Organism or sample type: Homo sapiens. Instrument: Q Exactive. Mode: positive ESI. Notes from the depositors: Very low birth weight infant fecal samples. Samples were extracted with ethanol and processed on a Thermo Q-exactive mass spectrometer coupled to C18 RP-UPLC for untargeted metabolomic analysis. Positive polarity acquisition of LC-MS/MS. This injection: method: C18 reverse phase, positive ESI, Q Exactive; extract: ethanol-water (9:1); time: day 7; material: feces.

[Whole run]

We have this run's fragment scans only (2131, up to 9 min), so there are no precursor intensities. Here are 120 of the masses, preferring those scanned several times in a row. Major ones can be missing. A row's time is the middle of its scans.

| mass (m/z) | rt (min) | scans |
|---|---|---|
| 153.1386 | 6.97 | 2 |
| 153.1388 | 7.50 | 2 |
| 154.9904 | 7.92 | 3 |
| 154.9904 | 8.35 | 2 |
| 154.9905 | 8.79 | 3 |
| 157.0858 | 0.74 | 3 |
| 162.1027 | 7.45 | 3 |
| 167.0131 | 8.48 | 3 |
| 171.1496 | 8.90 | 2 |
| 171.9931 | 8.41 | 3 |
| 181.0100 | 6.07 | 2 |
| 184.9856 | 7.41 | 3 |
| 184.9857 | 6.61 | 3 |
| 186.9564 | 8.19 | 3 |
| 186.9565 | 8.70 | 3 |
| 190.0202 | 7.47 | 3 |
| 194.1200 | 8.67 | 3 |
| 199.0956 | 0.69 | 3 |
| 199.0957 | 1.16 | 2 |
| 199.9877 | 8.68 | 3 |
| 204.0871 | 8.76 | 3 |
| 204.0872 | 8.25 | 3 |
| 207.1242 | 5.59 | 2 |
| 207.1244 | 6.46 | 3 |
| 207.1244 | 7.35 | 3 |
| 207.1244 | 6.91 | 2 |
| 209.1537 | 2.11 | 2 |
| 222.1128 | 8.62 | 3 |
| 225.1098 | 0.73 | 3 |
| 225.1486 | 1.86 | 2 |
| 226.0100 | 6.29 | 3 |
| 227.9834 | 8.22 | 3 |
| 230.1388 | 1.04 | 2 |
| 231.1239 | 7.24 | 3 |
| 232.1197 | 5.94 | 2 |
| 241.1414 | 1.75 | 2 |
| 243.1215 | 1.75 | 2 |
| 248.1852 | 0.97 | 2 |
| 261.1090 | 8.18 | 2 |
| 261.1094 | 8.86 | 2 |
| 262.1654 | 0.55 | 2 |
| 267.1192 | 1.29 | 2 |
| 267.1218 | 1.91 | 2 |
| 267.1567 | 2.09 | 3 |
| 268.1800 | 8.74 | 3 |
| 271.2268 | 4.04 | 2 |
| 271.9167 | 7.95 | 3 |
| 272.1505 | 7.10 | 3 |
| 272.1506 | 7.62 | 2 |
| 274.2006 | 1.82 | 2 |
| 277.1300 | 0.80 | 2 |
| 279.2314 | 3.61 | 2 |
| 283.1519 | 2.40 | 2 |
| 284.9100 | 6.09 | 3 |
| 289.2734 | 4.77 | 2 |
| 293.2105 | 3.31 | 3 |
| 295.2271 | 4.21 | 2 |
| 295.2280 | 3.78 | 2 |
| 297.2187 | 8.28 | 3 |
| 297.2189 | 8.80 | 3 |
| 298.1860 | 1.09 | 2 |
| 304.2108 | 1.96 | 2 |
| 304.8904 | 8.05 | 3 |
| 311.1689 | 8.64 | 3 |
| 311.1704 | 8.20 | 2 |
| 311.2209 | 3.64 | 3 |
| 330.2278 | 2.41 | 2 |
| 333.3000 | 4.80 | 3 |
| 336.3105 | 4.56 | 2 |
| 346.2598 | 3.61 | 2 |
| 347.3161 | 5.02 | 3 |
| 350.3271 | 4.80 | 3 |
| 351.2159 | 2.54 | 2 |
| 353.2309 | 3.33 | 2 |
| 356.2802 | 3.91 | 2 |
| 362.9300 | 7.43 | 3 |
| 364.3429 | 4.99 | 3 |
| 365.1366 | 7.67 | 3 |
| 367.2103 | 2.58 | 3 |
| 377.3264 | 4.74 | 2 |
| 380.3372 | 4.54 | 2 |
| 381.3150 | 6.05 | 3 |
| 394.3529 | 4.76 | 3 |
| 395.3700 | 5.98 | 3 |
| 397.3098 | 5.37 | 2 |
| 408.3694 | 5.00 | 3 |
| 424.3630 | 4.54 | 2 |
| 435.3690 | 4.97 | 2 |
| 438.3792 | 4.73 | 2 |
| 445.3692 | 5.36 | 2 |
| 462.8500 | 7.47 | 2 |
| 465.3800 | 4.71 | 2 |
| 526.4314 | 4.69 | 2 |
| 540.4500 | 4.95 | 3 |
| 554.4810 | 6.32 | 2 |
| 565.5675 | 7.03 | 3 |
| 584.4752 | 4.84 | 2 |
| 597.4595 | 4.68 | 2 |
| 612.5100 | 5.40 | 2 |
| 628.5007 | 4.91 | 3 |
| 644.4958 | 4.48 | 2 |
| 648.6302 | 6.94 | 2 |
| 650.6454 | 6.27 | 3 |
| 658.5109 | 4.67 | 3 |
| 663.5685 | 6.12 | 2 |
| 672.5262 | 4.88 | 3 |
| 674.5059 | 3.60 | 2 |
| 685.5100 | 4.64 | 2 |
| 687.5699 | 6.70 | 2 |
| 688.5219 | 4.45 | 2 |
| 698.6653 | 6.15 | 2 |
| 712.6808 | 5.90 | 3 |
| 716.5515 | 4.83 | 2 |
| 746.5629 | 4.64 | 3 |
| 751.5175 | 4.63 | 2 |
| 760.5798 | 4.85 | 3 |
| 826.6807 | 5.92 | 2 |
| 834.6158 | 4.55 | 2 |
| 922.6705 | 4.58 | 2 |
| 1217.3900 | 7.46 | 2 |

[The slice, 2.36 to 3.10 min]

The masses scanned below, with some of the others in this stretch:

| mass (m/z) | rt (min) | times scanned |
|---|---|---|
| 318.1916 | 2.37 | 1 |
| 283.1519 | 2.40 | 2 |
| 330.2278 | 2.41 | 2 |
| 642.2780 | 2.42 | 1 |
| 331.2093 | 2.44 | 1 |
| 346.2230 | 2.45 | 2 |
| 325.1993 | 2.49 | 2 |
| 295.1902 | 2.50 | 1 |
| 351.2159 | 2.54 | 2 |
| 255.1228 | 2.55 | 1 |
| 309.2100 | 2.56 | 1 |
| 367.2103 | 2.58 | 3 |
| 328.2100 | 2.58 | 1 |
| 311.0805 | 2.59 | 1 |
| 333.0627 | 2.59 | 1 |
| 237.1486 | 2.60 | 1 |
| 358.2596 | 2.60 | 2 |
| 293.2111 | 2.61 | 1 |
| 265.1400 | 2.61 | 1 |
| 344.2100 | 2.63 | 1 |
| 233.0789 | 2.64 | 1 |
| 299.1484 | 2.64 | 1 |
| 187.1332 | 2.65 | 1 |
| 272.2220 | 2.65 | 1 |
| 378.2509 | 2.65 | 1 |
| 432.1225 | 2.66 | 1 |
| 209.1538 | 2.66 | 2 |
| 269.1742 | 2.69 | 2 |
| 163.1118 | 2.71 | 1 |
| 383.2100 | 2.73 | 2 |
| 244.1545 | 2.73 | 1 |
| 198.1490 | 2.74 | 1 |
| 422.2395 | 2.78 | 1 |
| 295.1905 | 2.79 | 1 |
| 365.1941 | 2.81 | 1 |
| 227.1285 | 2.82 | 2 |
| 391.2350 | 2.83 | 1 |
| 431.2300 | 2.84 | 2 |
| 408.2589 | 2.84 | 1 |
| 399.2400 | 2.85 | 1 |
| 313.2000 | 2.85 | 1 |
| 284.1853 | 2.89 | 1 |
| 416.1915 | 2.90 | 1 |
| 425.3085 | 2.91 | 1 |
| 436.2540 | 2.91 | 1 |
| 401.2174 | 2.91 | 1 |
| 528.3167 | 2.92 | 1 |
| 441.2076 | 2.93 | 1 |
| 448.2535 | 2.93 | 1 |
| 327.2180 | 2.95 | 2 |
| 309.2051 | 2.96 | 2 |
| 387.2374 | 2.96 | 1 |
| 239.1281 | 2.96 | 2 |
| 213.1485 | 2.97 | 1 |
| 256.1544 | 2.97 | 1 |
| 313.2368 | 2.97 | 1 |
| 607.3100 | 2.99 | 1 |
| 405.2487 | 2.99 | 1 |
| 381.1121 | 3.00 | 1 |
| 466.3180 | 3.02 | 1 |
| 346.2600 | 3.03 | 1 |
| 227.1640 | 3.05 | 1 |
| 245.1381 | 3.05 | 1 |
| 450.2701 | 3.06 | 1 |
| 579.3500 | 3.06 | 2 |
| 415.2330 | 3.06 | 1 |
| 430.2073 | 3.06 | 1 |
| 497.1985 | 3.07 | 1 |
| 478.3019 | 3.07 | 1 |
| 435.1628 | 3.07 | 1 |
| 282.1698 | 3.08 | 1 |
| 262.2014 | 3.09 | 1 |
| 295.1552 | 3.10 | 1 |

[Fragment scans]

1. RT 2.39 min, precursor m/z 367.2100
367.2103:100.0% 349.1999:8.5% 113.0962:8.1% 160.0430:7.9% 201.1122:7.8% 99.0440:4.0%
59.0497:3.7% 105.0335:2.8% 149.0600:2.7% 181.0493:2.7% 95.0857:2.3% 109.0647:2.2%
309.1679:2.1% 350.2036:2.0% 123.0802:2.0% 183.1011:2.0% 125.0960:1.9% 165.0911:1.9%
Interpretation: Best ion formula, uncertain: C20H31O6+. This scan alone may not settle the call.

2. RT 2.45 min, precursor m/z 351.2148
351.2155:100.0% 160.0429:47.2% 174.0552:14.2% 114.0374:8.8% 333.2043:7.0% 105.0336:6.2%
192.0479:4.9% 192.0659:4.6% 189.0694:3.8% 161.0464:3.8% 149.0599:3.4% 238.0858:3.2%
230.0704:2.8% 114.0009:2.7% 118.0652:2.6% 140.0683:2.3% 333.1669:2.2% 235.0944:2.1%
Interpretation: Best ion formula, uncertain: C20H31O5+. This scan alone may not settle the call.

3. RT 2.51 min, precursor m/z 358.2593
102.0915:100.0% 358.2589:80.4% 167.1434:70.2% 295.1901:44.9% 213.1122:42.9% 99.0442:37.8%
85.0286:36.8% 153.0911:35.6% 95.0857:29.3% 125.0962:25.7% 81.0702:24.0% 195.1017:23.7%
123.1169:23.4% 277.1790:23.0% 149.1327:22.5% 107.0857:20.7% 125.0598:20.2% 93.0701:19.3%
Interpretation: Fragments: 295.1901 C17H27O4+, 167.1434 C11H19O+, 102.0915 C5H12NO+. Best ion formula, uncertain: C19H36NO5+.

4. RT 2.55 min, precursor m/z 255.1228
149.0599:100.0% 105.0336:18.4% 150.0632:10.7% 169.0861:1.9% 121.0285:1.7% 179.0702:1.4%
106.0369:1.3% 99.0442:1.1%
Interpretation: [M+H]+ of C13H18O5, probably 2-[2-(2-hydroxyethoxy)ethoxy]ethyl benzoate, O=C(OCCOCCOCCO)c1ccccc1. Class: Benzene and substituted derivatives.
Candidates for C13H18O5 [M+H]+, with the chance of each: 2-[2-(2-hydroxyethoxy)ethoxy]ethyl benzoate, O=C(OCCOCCOCCO)c1ccccc1 (0.79); not listed (0.21)

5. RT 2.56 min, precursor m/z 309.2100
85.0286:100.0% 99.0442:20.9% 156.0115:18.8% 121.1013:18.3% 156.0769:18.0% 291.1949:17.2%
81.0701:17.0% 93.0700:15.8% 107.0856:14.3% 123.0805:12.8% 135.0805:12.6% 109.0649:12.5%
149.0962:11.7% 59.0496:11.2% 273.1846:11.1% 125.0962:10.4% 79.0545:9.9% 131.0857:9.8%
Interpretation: Small ions: 121.1013 C9H13+, 99.0442 C5H7O2+, 93.0700 C7H9+, 85.0286 C4H5O2+, 81.0701 C6H9+.

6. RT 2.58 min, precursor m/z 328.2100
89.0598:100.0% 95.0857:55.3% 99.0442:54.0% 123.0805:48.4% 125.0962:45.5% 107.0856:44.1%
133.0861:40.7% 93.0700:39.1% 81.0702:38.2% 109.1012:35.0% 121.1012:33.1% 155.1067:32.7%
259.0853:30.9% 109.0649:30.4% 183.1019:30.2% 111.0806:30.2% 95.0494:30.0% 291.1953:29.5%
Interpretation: Best ion formula, uncertain: C17H30NO5+. This scan alone may not settle the call.

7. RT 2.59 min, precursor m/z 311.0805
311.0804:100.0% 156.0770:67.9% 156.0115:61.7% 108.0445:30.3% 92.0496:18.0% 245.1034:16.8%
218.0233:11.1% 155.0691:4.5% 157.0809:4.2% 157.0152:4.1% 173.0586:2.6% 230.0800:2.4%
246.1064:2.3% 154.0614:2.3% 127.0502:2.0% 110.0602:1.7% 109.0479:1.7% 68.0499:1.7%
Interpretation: Level 2: Sulfadimethoxine | C12H14N4O4S | [M+H]+ | O(C)c1nc(NS(=O)(=O)c2ccc(N)cc2)cc(OC)n1 Could also be Sulfadoxine (COc1ncnc(NS(=O)(=O)c2ccc(N)cc2)c1OC).

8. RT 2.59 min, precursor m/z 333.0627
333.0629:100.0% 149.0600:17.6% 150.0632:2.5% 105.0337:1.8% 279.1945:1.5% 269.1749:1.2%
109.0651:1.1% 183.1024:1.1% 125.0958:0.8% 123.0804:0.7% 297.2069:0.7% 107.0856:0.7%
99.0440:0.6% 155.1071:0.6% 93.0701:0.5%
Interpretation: Appears at about the same time as scan 7, and the two masses fit one molecule, C12H14N4O4S, as [M+H]+ there and [M+Na]+ here. [M+Na]+ of C12H14N4O4S; best candidate, uncertain: Sulfadimethoxine, COc1cc(NS(=O)(=O)c2ccc(N)cc2)nc(OC)n1. Class: Benzene and substituted derivatives. Another ion of the same compound would help confirm this.

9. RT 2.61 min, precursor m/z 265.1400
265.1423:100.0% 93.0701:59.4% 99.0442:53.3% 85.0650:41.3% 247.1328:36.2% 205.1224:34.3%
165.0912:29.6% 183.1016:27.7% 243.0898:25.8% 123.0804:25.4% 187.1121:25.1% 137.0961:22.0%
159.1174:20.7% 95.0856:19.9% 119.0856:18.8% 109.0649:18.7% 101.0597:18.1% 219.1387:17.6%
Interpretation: Ranked ion formulas (unconfirmed): C10H21N2O6+, score 0.24. Small ions: 109.0649 C7H9O+, 99.0442 C5H7O2+, 95.0856 C7H11+, 93.0701 C7H9+, 85.0650 C5H9O+.

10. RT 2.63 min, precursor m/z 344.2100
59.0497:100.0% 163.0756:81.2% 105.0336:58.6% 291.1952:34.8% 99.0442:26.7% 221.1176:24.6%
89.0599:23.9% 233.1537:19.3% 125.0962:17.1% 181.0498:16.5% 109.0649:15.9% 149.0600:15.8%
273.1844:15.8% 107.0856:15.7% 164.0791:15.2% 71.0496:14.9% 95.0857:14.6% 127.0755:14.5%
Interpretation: Small ions: 107.0856 C8H11+, 99.0442 C5H7O2+, 89.0599 C4H9O2+, 71.0496 C4H7O+, 59.0497 C3H7O+. Possible markers: 89.0599 (polyethylene glycol unit).

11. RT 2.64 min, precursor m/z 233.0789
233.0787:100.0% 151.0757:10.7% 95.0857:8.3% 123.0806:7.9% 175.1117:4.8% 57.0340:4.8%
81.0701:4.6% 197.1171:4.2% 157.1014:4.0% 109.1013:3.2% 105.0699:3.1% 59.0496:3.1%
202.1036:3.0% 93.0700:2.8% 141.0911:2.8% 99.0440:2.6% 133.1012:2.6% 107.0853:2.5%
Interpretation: C11H14NaO4+; most likely C11H14O4 as [M+Na]+. No structure assigned.
Candidates for C11H14O4 [M+Na]+, with the chance of each: COc1ccc(CCC(=O)O)cc1OC (0.14); not listed (0.86)

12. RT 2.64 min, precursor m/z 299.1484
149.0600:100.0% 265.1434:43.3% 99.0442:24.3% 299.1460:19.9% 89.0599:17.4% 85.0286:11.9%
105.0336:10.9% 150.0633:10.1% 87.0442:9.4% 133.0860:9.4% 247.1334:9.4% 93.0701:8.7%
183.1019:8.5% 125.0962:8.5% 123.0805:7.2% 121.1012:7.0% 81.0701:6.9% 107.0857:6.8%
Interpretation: Best ion formula, uncertain: C15H23O6+. Another ion of the same compound would help confirm this.

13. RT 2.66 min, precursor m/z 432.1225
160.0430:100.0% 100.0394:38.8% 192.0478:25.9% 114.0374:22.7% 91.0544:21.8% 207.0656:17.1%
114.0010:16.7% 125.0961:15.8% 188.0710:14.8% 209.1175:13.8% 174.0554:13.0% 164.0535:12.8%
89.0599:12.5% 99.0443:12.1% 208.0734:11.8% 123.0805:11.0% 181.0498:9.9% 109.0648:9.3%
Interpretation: Best ion formula, uncertain: C20H22N3O6S+.

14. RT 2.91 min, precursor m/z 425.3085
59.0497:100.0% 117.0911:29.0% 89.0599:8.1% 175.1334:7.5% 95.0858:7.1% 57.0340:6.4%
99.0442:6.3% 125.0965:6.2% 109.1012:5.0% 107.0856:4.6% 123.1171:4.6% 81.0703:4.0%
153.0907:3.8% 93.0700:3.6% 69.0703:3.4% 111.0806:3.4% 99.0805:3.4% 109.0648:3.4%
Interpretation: Level 3: C21H44O8 | [M+H]+ | PPG (7) or isomer | CC(O)COC(C)COC(C)COC(C)COC(C)COC(C)COC(C)CO

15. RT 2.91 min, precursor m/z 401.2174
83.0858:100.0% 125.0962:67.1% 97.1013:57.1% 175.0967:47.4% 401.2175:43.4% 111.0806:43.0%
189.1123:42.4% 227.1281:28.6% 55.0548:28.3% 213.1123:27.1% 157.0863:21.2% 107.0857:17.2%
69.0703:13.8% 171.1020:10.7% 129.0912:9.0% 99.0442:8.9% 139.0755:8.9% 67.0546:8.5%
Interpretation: Assigned product ions: 175.0967 C8H15O4+, 125.0962 C8H13O+, 97.1013 C7H13+, 83.0858 C6H11+. Best ion formula, uncertain: C20H33O8+.

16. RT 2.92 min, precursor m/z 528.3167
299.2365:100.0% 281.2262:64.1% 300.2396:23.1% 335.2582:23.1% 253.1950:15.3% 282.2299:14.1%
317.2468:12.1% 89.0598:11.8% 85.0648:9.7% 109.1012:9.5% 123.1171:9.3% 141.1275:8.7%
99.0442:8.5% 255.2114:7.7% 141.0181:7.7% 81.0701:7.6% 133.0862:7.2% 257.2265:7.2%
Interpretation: C27H46NO9+; most likely C27H42O9 as [M+NH4]+. No structure assigned. Class: Steroids and steroid derivatives.

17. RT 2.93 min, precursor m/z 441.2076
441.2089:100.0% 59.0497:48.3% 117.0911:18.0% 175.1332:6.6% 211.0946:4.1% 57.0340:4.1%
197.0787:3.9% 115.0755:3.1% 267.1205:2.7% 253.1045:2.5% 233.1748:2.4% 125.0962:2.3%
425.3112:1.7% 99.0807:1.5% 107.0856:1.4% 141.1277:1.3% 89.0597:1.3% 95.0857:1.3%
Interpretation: Assigned product ions: 117.0911 C6H13O2+, 59.0497 C3H7O+. C20H34NaO9+; most likely C20H34O9 as [M+Na]+. No structure assigned.

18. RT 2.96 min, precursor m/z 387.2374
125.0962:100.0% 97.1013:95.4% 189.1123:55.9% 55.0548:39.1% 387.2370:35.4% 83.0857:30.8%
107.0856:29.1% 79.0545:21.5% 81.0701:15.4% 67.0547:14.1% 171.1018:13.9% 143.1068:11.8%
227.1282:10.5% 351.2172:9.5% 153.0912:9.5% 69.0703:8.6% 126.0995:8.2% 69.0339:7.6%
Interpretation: The ion is C20H35O7+.

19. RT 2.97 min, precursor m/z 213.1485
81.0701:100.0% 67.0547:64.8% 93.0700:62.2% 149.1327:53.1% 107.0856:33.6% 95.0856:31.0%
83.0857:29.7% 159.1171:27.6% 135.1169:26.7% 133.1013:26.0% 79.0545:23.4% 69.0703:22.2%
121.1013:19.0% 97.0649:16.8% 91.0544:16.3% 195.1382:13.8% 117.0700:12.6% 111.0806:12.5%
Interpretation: The ion is C12H21O3+.

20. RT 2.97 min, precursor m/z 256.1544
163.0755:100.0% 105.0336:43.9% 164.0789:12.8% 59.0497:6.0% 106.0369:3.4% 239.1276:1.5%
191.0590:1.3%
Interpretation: Fragments: 163.0755 C10H11O2+, 105.0336 C7H5O+, 59.0497 C3H7O+. C13H22NO4+; most likely C13H18O4 as [M+NH4]+. No structure assigned. Class: Benzene and substituted derivatives.
Candidates for C13H18O4 [M+NH4]+, with the chance of each: 1-(1-hydroxypropan-2-yloxy)propan-2-yl benzoate, CC(CO)OCC(C)OC(=O)c1ccccc1 (0.13); 1-(2-hydroxypropoxy)propan-2-yl benzoate, CC(O)COCC(C)OC(=O)c1ccccc1 (0.10); 2-(2-hydroxypropoxy)propyl benzoate, CC(O)COC(C)COC(=O)c1ccccc1 (0.08); 2-(1-hydroxypropan-2-yloxy)propyl benzoate, CC(CO)OC(C)COC(=O)c1ccccc1 (0.05); not listed (0.64)

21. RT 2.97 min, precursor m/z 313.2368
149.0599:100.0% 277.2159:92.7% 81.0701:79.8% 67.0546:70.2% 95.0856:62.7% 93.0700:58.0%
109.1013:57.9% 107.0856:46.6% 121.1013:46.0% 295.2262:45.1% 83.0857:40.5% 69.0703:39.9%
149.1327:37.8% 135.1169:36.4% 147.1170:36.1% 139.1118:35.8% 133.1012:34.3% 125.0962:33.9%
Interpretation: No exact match. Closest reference: FA 18:2;O3 ([M+H-H2O]+ 311.2217), shifted by +2.0157 (+H2). That gives C18H33O4+. The link is tentative.

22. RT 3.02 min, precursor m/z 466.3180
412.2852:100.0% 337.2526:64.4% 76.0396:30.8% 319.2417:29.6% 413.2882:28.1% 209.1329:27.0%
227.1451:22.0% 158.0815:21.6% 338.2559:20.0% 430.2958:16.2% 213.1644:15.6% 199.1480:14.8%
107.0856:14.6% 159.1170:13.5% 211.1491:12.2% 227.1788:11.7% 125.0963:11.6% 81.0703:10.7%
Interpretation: Level 3: C26H43NO6 | [M+H]+ | glycocholic acid or isomer | CC(CCC(=O)NCC(=O)O)C1CCC2C3C(O)CC4CC(O)CCC4(C)C3CC(O)C12C

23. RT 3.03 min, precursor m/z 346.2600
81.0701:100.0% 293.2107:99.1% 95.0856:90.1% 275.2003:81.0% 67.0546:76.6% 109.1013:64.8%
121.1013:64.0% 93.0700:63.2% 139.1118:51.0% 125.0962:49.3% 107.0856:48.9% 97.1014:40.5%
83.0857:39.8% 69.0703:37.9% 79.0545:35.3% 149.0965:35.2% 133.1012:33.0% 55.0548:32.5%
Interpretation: Fragment formulas: 293.2107 C18H29O3+, 81.0701 C6H9+. C18H36NO5+; most likely C18H32O5 as [M+NH4]+. No structure assigned.

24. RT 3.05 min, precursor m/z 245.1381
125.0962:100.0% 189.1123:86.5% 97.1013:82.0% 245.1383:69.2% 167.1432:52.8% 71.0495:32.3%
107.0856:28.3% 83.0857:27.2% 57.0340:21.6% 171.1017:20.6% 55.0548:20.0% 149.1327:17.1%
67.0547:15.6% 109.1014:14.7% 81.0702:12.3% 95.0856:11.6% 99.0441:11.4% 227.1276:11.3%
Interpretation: The ion is C12H21O5+.

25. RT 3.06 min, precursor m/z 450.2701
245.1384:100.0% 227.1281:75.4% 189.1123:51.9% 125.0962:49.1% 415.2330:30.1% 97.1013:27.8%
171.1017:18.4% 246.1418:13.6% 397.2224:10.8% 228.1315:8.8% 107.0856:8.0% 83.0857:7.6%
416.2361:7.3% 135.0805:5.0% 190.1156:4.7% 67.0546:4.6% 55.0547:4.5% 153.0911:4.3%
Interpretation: Best ion formula, uncertain: C21H40NO9+.

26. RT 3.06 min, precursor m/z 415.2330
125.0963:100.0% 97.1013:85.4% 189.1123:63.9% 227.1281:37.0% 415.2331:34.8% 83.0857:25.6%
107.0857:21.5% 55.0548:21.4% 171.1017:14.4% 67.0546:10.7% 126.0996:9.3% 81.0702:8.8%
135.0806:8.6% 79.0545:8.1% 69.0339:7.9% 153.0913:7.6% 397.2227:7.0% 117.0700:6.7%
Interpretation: The ion is C21H35O8+.

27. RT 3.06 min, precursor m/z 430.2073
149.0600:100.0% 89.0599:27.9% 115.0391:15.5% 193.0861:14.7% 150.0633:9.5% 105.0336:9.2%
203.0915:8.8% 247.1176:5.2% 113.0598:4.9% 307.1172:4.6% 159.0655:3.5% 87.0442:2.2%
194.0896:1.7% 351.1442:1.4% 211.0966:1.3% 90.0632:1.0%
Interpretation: Assigned ions: 149.0600 C9H9O2+, 115.0391 C5H7O3+, 89.0599 C4H9O2+. C20H32NO9+; most likely C20H28O9 as [M+NH4]+. No structure assigned. Class: Benzene and substituted derivatives.
Candidates for C20H28O9 [M+NH4]+, with the chance of each: O=C(CCCC(=O)OCCOCCOC(=O)c1ccccc1)OCCOCCO (in silico) (0.12); not listed (0.88)

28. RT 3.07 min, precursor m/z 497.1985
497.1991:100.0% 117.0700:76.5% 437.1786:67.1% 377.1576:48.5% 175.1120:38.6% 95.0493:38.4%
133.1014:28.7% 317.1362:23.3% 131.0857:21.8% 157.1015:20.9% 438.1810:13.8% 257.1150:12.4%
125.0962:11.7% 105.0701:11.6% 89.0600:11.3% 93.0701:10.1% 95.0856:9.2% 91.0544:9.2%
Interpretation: Assigned ions: 437.1786 C20H30NaO9+, 377.1576 C18H26NaO7+, 175.1120 C12H15O+, 117.0700 C9H9+. C22H34NaO11+; most likely C22H34O11 as [M+Na]+. No structure assigned.

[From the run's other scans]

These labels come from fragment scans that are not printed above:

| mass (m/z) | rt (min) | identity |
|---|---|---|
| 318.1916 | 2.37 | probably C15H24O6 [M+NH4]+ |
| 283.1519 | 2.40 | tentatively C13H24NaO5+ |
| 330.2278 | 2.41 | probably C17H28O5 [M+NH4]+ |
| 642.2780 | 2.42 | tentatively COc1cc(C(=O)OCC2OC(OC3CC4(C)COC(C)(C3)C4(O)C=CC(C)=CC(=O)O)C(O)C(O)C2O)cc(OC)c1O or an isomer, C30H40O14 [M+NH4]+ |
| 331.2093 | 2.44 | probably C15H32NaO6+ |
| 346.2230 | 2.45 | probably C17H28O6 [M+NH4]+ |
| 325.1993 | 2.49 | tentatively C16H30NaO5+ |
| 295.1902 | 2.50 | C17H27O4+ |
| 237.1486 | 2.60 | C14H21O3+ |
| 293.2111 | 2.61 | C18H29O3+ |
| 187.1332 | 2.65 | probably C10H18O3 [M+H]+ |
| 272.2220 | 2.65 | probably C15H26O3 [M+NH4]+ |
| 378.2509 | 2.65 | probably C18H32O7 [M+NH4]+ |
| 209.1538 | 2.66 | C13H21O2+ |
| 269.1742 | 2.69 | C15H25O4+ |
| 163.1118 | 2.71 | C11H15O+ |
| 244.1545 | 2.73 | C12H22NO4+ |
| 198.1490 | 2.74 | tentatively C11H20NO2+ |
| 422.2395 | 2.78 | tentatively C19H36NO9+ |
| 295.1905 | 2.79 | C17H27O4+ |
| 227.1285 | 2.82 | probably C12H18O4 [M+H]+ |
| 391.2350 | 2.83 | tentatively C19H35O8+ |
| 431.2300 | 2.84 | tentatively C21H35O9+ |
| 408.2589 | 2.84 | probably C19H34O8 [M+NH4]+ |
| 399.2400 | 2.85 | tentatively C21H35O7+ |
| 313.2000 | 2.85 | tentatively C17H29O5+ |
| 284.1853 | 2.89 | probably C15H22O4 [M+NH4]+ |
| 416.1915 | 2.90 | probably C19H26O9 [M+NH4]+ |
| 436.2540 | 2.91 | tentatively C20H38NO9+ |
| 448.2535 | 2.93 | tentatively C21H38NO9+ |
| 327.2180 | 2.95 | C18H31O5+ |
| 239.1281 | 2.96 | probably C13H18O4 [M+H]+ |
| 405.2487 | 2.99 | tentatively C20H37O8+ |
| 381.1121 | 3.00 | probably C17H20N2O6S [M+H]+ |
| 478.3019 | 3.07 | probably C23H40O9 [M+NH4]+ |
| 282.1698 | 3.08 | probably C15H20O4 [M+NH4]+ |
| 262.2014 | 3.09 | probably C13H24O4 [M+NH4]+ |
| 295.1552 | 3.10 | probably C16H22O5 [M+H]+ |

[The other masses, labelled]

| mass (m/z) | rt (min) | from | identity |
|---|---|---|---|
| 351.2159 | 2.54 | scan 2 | tentatively C20H31O5+ |
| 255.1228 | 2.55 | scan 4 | likely 2-[2-(2-hydroxyethoxy)ethoxy]ethyl benzoate, C13H18O5 [M+H]+, usually a lab contaminant |
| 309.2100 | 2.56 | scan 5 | no label |
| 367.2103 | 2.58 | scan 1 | tentatively C20H31O6+ |
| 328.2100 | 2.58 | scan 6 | tentatively C17H30NO5+ |
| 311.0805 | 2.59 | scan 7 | putatively Sulfadimethoxine or an isomer, C12H14N4O4S [M+H]+, often an added standard |
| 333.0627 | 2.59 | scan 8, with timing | probably [M+Na]+ of the molecule that gives 311.0805 (putatively Sulfadimethoxine or an isomer), often an added standard |
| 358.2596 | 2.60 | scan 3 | tentatively C19H36NO5+ |
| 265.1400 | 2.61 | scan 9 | no label |
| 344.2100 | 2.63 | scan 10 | no label |
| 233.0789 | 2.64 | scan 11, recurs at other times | probably C11H14O4 [M+Na]+ (perhaps background, or a peak's tail) |
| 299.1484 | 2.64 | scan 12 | tentatively C15H23O6+ |
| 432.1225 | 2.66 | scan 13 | tentatively C20H22N3O6S+ |
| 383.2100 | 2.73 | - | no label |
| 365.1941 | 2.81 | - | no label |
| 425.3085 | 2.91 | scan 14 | tentatively PPG (7) or an isomer, C21H44O8 [M+H]+, usually a lab contaminant |
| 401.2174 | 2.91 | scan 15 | tentatively C20H33O8+ |
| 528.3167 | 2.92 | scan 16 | probably C27H42O9 [M+NH4]+ |
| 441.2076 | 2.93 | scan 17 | probably C20H34O9 [M+Na]+ |
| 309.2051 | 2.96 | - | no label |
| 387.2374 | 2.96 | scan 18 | C20H35O7+ |
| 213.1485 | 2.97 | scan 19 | C12H21O3+ |
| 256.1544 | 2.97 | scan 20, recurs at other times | probably C13H18O4 [M+NH4]+ (perhaps background, or a peak's tail) |
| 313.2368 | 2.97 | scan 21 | C18H33O4+ |
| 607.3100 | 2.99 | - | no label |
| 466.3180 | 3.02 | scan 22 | tentatively glycocholic acid or an isomer, C26H43NO6 [M+H]+ |
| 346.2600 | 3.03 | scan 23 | probably C18H32O5 [M+NH4]+ |
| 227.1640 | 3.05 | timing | probably [M+H-H2O]+ of the molecule that gives 262.2014 (C13H24O4) |
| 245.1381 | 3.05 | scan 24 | C12H21O5+ |
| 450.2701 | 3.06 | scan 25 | tentatively C21H40NO9+ |
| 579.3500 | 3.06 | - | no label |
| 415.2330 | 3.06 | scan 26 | C21H35O8+ |
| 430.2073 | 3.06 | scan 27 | probably C20H28O9 [M+NH4]+ |
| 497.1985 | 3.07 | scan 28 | probably C22H34O11 [M+Na]+ |
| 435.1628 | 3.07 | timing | probably [M+Na]+ of the molecule that gives 430.2073 (C20H28O9) |

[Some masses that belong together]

- At 2.59 min, 2 masses probably come from one molecule, putatively Sulfadimethoxine or an isomer (C12H14N4O4S), often an added standard: 311.0805 [M+H]+ and 333.0627 [M+Na]+.
- At 3.06 min, 2 masses probably come from one molecule, C20H28O9: 430.2073 [M+NH4]+ and 435.1628 [M+Na]+.
- At 3.09 min, 2 masses probably come from one molecule, C13H24O4: 262.2014 [M+NH4]+ and 227.1640 [M+H-H2O]+.